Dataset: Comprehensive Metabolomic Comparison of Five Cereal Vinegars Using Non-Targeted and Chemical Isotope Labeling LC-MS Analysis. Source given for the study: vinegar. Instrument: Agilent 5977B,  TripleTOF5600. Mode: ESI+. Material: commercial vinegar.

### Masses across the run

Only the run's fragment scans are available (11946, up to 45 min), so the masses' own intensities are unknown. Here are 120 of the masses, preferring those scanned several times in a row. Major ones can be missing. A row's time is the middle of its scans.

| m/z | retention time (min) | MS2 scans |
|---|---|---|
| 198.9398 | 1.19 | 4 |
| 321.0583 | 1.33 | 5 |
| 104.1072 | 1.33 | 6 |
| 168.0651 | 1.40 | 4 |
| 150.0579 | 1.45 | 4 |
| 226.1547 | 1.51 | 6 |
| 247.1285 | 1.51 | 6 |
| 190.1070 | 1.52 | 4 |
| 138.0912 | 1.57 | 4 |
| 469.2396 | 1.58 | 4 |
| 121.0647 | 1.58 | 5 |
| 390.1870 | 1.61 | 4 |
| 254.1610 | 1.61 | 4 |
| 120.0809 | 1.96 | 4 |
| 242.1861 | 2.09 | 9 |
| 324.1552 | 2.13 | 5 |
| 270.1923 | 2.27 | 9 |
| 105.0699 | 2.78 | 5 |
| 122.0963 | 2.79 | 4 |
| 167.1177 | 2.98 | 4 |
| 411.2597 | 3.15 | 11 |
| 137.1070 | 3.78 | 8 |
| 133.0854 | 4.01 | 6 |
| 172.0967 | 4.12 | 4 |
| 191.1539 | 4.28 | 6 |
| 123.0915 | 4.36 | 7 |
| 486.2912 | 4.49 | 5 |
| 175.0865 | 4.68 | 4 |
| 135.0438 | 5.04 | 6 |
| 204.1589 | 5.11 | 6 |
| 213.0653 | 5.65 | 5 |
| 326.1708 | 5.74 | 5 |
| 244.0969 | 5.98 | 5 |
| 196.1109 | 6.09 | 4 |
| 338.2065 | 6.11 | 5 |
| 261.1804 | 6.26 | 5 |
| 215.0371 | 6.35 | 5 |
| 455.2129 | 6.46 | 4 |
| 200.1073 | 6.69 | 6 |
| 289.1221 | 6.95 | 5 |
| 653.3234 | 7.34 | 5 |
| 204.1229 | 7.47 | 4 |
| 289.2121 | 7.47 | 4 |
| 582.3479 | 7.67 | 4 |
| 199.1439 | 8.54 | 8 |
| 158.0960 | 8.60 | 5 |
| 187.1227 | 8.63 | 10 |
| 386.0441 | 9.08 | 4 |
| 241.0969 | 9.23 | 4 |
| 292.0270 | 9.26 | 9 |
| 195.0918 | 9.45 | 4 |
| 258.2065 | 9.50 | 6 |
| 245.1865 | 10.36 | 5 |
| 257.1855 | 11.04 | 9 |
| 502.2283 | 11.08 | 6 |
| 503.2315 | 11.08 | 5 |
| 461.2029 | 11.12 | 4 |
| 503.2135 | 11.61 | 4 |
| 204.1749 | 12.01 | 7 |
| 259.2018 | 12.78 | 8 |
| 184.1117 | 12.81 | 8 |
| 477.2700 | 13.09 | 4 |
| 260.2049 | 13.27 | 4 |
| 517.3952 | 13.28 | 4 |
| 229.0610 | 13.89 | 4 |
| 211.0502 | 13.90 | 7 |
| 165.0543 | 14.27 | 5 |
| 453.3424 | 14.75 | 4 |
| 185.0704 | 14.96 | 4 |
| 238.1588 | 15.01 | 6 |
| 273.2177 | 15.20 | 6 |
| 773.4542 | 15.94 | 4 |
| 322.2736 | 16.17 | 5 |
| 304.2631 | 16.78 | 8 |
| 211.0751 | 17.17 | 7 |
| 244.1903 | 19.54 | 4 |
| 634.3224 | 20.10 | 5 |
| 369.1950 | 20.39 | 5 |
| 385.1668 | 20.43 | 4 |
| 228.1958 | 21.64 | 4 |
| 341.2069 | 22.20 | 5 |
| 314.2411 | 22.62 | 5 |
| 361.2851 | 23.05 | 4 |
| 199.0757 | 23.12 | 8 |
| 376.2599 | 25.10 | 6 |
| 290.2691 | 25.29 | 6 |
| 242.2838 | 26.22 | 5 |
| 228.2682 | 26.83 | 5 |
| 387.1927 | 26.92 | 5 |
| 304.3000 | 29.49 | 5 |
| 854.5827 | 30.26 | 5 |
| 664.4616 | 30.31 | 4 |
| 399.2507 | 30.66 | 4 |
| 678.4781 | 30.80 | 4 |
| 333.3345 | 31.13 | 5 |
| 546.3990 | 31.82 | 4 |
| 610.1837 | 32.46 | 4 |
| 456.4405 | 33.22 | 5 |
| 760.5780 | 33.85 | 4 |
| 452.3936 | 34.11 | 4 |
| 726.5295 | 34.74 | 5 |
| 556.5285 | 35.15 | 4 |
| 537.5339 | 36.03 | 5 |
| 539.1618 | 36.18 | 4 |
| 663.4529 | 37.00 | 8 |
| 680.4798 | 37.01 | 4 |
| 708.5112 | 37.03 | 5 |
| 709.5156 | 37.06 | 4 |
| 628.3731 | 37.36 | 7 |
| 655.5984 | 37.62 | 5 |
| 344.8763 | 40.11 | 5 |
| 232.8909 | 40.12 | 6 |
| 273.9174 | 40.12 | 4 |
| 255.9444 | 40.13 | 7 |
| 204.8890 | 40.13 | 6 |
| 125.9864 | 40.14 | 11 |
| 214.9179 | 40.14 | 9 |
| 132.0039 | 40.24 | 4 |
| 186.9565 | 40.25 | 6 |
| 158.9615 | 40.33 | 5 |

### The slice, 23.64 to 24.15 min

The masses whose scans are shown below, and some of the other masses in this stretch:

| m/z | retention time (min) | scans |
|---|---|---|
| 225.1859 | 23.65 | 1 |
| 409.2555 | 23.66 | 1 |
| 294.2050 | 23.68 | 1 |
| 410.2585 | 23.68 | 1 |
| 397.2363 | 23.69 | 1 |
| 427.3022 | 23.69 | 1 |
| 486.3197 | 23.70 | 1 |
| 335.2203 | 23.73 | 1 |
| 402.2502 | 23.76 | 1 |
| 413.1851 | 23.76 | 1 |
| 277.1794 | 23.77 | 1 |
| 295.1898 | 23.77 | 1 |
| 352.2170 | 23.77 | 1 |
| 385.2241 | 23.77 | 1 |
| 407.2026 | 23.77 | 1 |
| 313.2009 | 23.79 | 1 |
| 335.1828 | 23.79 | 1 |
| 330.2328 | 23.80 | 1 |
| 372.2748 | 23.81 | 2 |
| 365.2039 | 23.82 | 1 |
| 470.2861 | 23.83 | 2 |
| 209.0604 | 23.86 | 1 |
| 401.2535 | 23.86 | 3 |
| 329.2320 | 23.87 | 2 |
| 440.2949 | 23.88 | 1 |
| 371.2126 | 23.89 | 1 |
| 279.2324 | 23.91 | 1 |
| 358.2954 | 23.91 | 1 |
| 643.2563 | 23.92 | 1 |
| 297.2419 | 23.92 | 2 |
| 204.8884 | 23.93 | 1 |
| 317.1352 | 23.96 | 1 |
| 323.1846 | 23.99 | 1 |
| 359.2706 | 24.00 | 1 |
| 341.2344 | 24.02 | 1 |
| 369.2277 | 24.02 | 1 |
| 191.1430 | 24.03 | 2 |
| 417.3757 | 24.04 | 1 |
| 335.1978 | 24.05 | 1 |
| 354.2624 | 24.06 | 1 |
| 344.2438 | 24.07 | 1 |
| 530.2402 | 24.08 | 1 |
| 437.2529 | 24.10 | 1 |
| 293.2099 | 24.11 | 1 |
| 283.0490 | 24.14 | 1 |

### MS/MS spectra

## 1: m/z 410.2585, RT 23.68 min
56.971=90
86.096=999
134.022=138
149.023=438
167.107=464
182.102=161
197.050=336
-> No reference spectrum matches. Formula candidates: C19H40NO6S+ 0.14. Small ions: 86.096 C5H12N+. Possible markers: 86.096 (leucine or isoleucine immonium).

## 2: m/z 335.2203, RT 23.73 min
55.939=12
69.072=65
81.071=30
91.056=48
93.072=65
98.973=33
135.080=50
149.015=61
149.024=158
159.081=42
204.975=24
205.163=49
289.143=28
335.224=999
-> Likely formula C20H30O4 ([M+H]+, ion C20H31O4+).

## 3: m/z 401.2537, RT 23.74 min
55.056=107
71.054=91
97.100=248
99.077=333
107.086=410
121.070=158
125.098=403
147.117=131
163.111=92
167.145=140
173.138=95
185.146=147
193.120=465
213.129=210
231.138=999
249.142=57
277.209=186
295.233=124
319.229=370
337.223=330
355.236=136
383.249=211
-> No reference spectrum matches. Formula: undetermined. Small ions: 147.117 C11H15+, 107.086 C8H11+.

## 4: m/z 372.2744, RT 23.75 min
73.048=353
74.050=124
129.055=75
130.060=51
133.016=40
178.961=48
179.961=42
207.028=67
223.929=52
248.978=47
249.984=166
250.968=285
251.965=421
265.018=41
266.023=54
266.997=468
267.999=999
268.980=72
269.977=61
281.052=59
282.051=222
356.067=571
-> Ion formula probably C20H38NO5+. This ion alone may not settle the call. Some main peaks are unassigned, so the spectrum may be mixed.

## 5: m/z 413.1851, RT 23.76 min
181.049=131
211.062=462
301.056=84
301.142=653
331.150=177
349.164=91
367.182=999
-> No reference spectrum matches. Formula candidates: C18H29N4O5S+ 0.09. Precursor loses CH2O2 to 367.182.

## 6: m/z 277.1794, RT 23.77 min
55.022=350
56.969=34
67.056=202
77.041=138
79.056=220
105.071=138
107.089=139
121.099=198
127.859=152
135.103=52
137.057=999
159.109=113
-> Ion formula probably C17H25O3+. Some main peaks are unassigned, so the spectrum may be mixed.

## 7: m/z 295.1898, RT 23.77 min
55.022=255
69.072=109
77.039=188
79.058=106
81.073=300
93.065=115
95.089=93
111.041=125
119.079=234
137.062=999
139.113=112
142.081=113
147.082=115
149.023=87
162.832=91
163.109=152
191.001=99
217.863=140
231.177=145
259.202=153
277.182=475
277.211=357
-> Likely formula C17H26O4 ([M+H]+, ion C17H27O4+). Some main peaks are unassigned, so the spectrum may be mixed.

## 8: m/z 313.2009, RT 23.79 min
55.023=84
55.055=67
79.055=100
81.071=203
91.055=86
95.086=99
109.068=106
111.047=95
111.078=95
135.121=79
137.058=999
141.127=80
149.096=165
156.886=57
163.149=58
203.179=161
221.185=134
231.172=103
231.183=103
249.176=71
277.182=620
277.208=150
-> Likely formula C17H28O5 ([M+H]+, ion C17H29O5+). Some main peaks are unassigned, so the spectrum may be mixed.

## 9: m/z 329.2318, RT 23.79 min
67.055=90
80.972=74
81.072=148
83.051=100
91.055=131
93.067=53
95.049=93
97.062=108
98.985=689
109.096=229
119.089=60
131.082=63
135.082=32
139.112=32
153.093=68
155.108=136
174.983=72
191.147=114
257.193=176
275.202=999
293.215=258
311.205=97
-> The ion is C18H33O5+.

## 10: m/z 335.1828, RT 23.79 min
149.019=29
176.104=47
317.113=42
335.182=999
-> Appears at about the same time as scan 8, and the two masses fit one molecule, C17H28O5, as [M+H]+ there and [M+Na]+ here. That would make the ion C17H28NaO5+.

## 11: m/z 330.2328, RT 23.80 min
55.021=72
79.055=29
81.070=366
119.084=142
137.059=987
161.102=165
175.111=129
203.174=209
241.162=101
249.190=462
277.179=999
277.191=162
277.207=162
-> Ion formula probably C18H33O5+. The selected precursor is its M+1 isotope peak. (p = 0.70)

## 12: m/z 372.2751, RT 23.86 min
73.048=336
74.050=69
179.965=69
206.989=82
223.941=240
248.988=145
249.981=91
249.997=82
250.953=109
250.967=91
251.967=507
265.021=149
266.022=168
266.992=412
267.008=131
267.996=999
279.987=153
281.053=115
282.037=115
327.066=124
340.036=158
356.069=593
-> Ion formula probably C20H38NO5+. This ion alone may not settle the call. Some main peaks are unassigned, so the spectrum may be mixed.

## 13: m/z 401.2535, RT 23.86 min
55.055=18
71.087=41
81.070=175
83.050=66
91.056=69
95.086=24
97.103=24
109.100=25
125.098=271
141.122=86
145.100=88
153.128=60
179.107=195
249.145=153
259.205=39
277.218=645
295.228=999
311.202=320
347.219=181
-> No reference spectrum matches. Formula candidates: C22H33N4O3+ 0.14. Small ions: 81.070 C6H9+.

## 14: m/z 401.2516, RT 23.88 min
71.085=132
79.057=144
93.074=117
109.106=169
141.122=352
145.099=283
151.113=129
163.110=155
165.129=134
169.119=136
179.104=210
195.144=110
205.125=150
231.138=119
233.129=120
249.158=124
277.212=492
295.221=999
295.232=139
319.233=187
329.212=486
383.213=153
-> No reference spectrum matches. Formula: undetermined. Small ions: 165.129 C11H17O+, 151.113 C10H15O+, 71.085 C5H11+.

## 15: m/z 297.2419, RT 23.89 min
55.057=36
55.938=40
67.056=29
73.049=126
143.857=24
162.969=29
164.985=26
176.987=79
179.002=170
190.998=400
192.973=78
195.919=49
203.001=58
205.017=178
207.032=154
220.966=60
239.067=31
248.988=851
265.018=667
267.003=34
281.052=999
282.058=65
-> Likely siloxane background ion. (p = 0.95)

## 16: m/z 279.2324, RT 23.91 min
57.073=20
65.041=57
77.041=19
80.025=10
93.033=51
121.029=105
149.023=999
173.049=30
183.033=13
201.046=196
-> Ion formula probably C18H31O2+. Possibly formed in the source. Some main peaks are unassigned, so the spectrum may be mixed.

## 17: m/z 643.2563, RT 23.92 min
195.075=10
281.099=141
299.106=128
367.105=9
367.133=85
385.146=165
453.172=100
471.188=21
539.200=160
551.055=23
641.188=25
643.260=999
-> Likely CC(O)CC(=O)OC(C)CC(=O)OC(C)CC(=O)OC(C)CC(=O)OC(C)CC(=O)OC(C)CC(=O)OC(C)CC(=O)O (C28H44O15, [M+Na]+). (p = 0.73).
Peak assignments:
  643.260 = precursor
  453.172 = C20H30NaO10+
  385.146 = C16H26NaO9+
  367.105 = C17H19O9+
  281.099 = C12H18NaO6+
Possible structures for C28H44O15 [M+Na]+ (probability):
  CC(O)CC(=O)OC(C)CC(=O)OC(C)CC(=O)OC(C)CC(=O)OC(C)CC(=O)OC(C)CC(=O)OC(C)CC(=O)O, p=73%
  other, p=27%

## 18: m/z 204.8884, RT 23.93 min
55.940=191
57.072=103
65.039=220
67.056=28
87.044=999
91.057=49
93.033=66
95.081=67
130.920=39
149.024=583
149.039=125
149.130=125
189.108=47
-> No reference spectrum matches. Formula: undetermined.

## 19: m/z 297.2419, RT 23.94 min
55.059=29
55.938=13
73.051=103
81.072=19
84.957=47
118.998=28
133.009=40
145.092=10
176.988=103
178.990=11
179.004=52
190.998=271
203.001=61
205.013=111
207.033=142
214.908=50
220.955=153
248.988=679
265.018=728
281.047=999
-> Likely siloxane background ion. (p = 0.95)

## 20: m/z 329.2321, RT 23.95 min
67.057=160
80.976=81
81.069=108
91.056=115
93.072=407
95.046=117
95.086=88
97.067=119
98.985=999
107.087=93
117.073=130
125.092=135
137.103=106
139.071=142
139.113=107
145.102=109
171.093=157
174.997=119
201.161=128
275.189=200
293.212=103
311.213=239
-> Ion formula probably C18H33O5+. Some main peaks are unassigned, so the spectrum may be mixed.

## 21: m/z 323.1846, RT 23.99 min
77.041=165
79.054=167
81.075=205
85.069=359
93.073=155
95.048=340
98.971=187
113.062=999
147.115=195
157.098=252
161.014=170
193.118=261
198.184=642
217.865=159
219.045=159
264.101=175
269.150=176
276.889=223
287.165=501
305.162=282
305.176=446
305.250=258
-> Ion formula probably C18H27O5+. Some main peaks are unassigned, so the spectrum may be mixed.

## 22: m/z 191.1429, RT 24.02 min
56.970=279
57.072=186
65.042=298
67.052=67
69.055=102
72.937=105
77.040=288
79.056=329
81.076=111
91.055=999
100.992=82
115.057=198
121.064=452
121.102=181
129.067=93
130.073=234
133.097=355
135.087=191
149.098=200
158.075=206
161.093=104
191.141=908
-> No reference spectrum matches. Formula: undetermined. Small ions: 121.102 C9H13+, 91.055 C7H7+, 77.040 C6H5+. Possible markers: 91.055 (benzyl or tropylium).

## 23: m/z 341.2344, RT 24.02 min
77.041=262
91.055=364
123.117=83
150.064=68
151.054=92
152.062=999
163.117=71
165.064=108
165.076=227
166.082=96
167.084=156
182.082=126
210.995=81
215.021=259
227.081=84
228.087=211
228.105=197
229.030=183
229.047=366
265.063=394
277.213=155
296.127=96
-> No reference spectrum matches. Formula: undetermined. Small ions: 123.117 C9H15+, 91.055 C7H7+. Possible markers: 91.055 (benzyl or tropylium).

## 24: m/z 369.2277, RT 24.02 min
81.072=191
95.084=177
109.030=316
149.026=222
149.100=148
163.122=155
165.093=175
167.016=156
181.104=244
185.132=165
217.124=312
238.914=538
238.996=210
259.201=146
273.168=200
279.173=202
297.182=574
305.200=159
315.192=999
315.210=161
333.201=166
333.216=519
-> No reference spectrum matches. Formula: undetermined.

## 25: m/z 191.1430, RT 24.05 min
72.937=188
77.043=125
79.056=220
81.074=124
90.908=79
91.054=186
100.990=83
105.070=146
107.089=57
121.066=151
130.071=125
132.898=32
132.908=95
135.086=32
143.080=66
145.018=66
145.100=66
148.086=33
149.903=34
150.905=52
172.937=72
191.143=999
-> Ion formula probably C13H19O+. This scan alone may not settle the call.

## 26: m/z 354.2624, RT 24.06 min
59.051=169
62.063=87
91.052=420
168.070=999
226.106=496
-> Ion formula probably C20H36NO4+.

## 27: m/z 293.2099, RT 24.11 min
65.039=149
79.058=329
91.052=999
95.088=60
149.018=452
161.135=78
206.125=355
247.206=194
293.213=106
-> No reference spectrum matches. Formula: undetermined. Precursor loses CH2O2 to 247.206. Small ions: 65.039 C5H5+.

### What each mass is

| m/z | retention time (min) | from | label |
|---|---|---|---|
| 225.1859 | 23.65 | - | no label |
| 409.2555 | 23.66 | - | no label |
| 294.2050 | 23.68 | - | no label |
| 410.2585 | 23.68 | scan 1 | no label |
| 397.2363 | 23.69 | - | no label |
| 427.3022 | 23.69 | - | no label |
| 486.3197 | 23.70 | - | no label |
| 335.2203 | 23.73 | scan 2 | probably C20H30O4 [M+H]+ |
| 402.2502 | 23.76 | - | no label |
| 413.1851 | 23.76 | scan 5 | no label |
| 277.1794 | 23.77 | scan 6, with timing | probably [M+H-2H2O]+ of the molecule that gives 313.2009 (C17H28O5) |
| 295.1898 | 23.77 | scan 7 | probably C17H26O4 [M+H]+ (the spectrum may be mixed) |
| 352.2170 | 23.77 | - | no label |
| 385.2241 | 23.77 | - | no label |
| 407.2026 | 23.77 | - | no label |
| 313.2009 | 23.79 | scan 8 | probably C17H28O5 [M+H]+ (the spectrum may be mixed) |
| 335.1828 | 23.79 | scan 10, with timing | probably [M+Na]+ of the molecule that gives 313.2009 (C17H28O5) |
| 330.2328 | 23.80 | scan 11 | perhaps an isotope peak of C18H33O5+ |
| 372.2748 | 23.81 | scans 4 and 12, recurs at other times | tentatively C20H38NO5+ (the spectrum may be mixed) (perhaps background, or a peak's tail) |
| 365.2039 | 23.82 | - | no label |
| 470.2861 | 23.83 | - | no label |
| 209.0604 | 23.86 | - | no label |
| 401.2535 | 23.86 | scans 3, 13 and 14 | no label |
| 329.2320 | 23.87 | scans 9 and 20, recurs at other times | probably C18H33O5+ (perhaps background, or a peak's tail) |
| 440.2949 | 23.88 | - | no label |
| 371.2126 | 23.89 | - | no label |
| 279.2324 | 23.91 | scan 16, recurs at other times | tentatively C18H31O2+ (the spectrum may be mixed) (perhaps background, or a peak's tail) |
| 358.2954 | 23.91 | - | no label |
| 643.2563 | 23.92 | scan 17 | likely CC(O)CC(=O)OC(C)CC(=O)OC(C)CC(=O)OC(C)CC(=O)OC(C)CC(=O)OC(C)CC(=O)OC(C)CC(=O)O, C28H44O15 [M+Na]+, usually a lab contaminant |
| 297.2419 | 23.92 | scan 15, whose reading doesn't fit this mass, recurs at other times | no label (perhaps background, or a peak's tail) |
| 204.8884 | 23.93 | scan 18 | no label |
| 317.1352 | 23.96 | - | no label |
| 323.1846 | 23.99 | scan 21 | tentatively C18H27O5+ (the spectrum may be mixed) |
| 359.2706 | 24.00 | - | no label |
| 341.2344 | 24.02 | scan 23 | no label |
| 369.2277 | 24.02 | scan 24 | no label |
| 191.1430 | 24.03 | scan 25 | tentatively C13H19O+ |
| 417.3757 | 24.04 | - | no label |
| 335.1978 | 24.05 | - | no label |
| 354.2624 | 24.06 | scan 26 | tentatively C20H36NO4+ |
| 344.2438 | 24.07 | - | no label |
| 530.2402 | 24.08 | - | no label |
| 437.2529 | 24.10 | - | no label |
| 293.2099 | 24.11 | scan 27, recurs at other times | no label (perhaps background, or a peak's tail) |
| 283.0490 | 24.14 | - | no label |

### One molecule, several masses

- At 23.79 min, 3 masses probably come from one molecule, C17H28O5: 313.2009 [M+H]+, 335.1828 [M+Na]+ and 277.1794 [M+H-2H2O]+.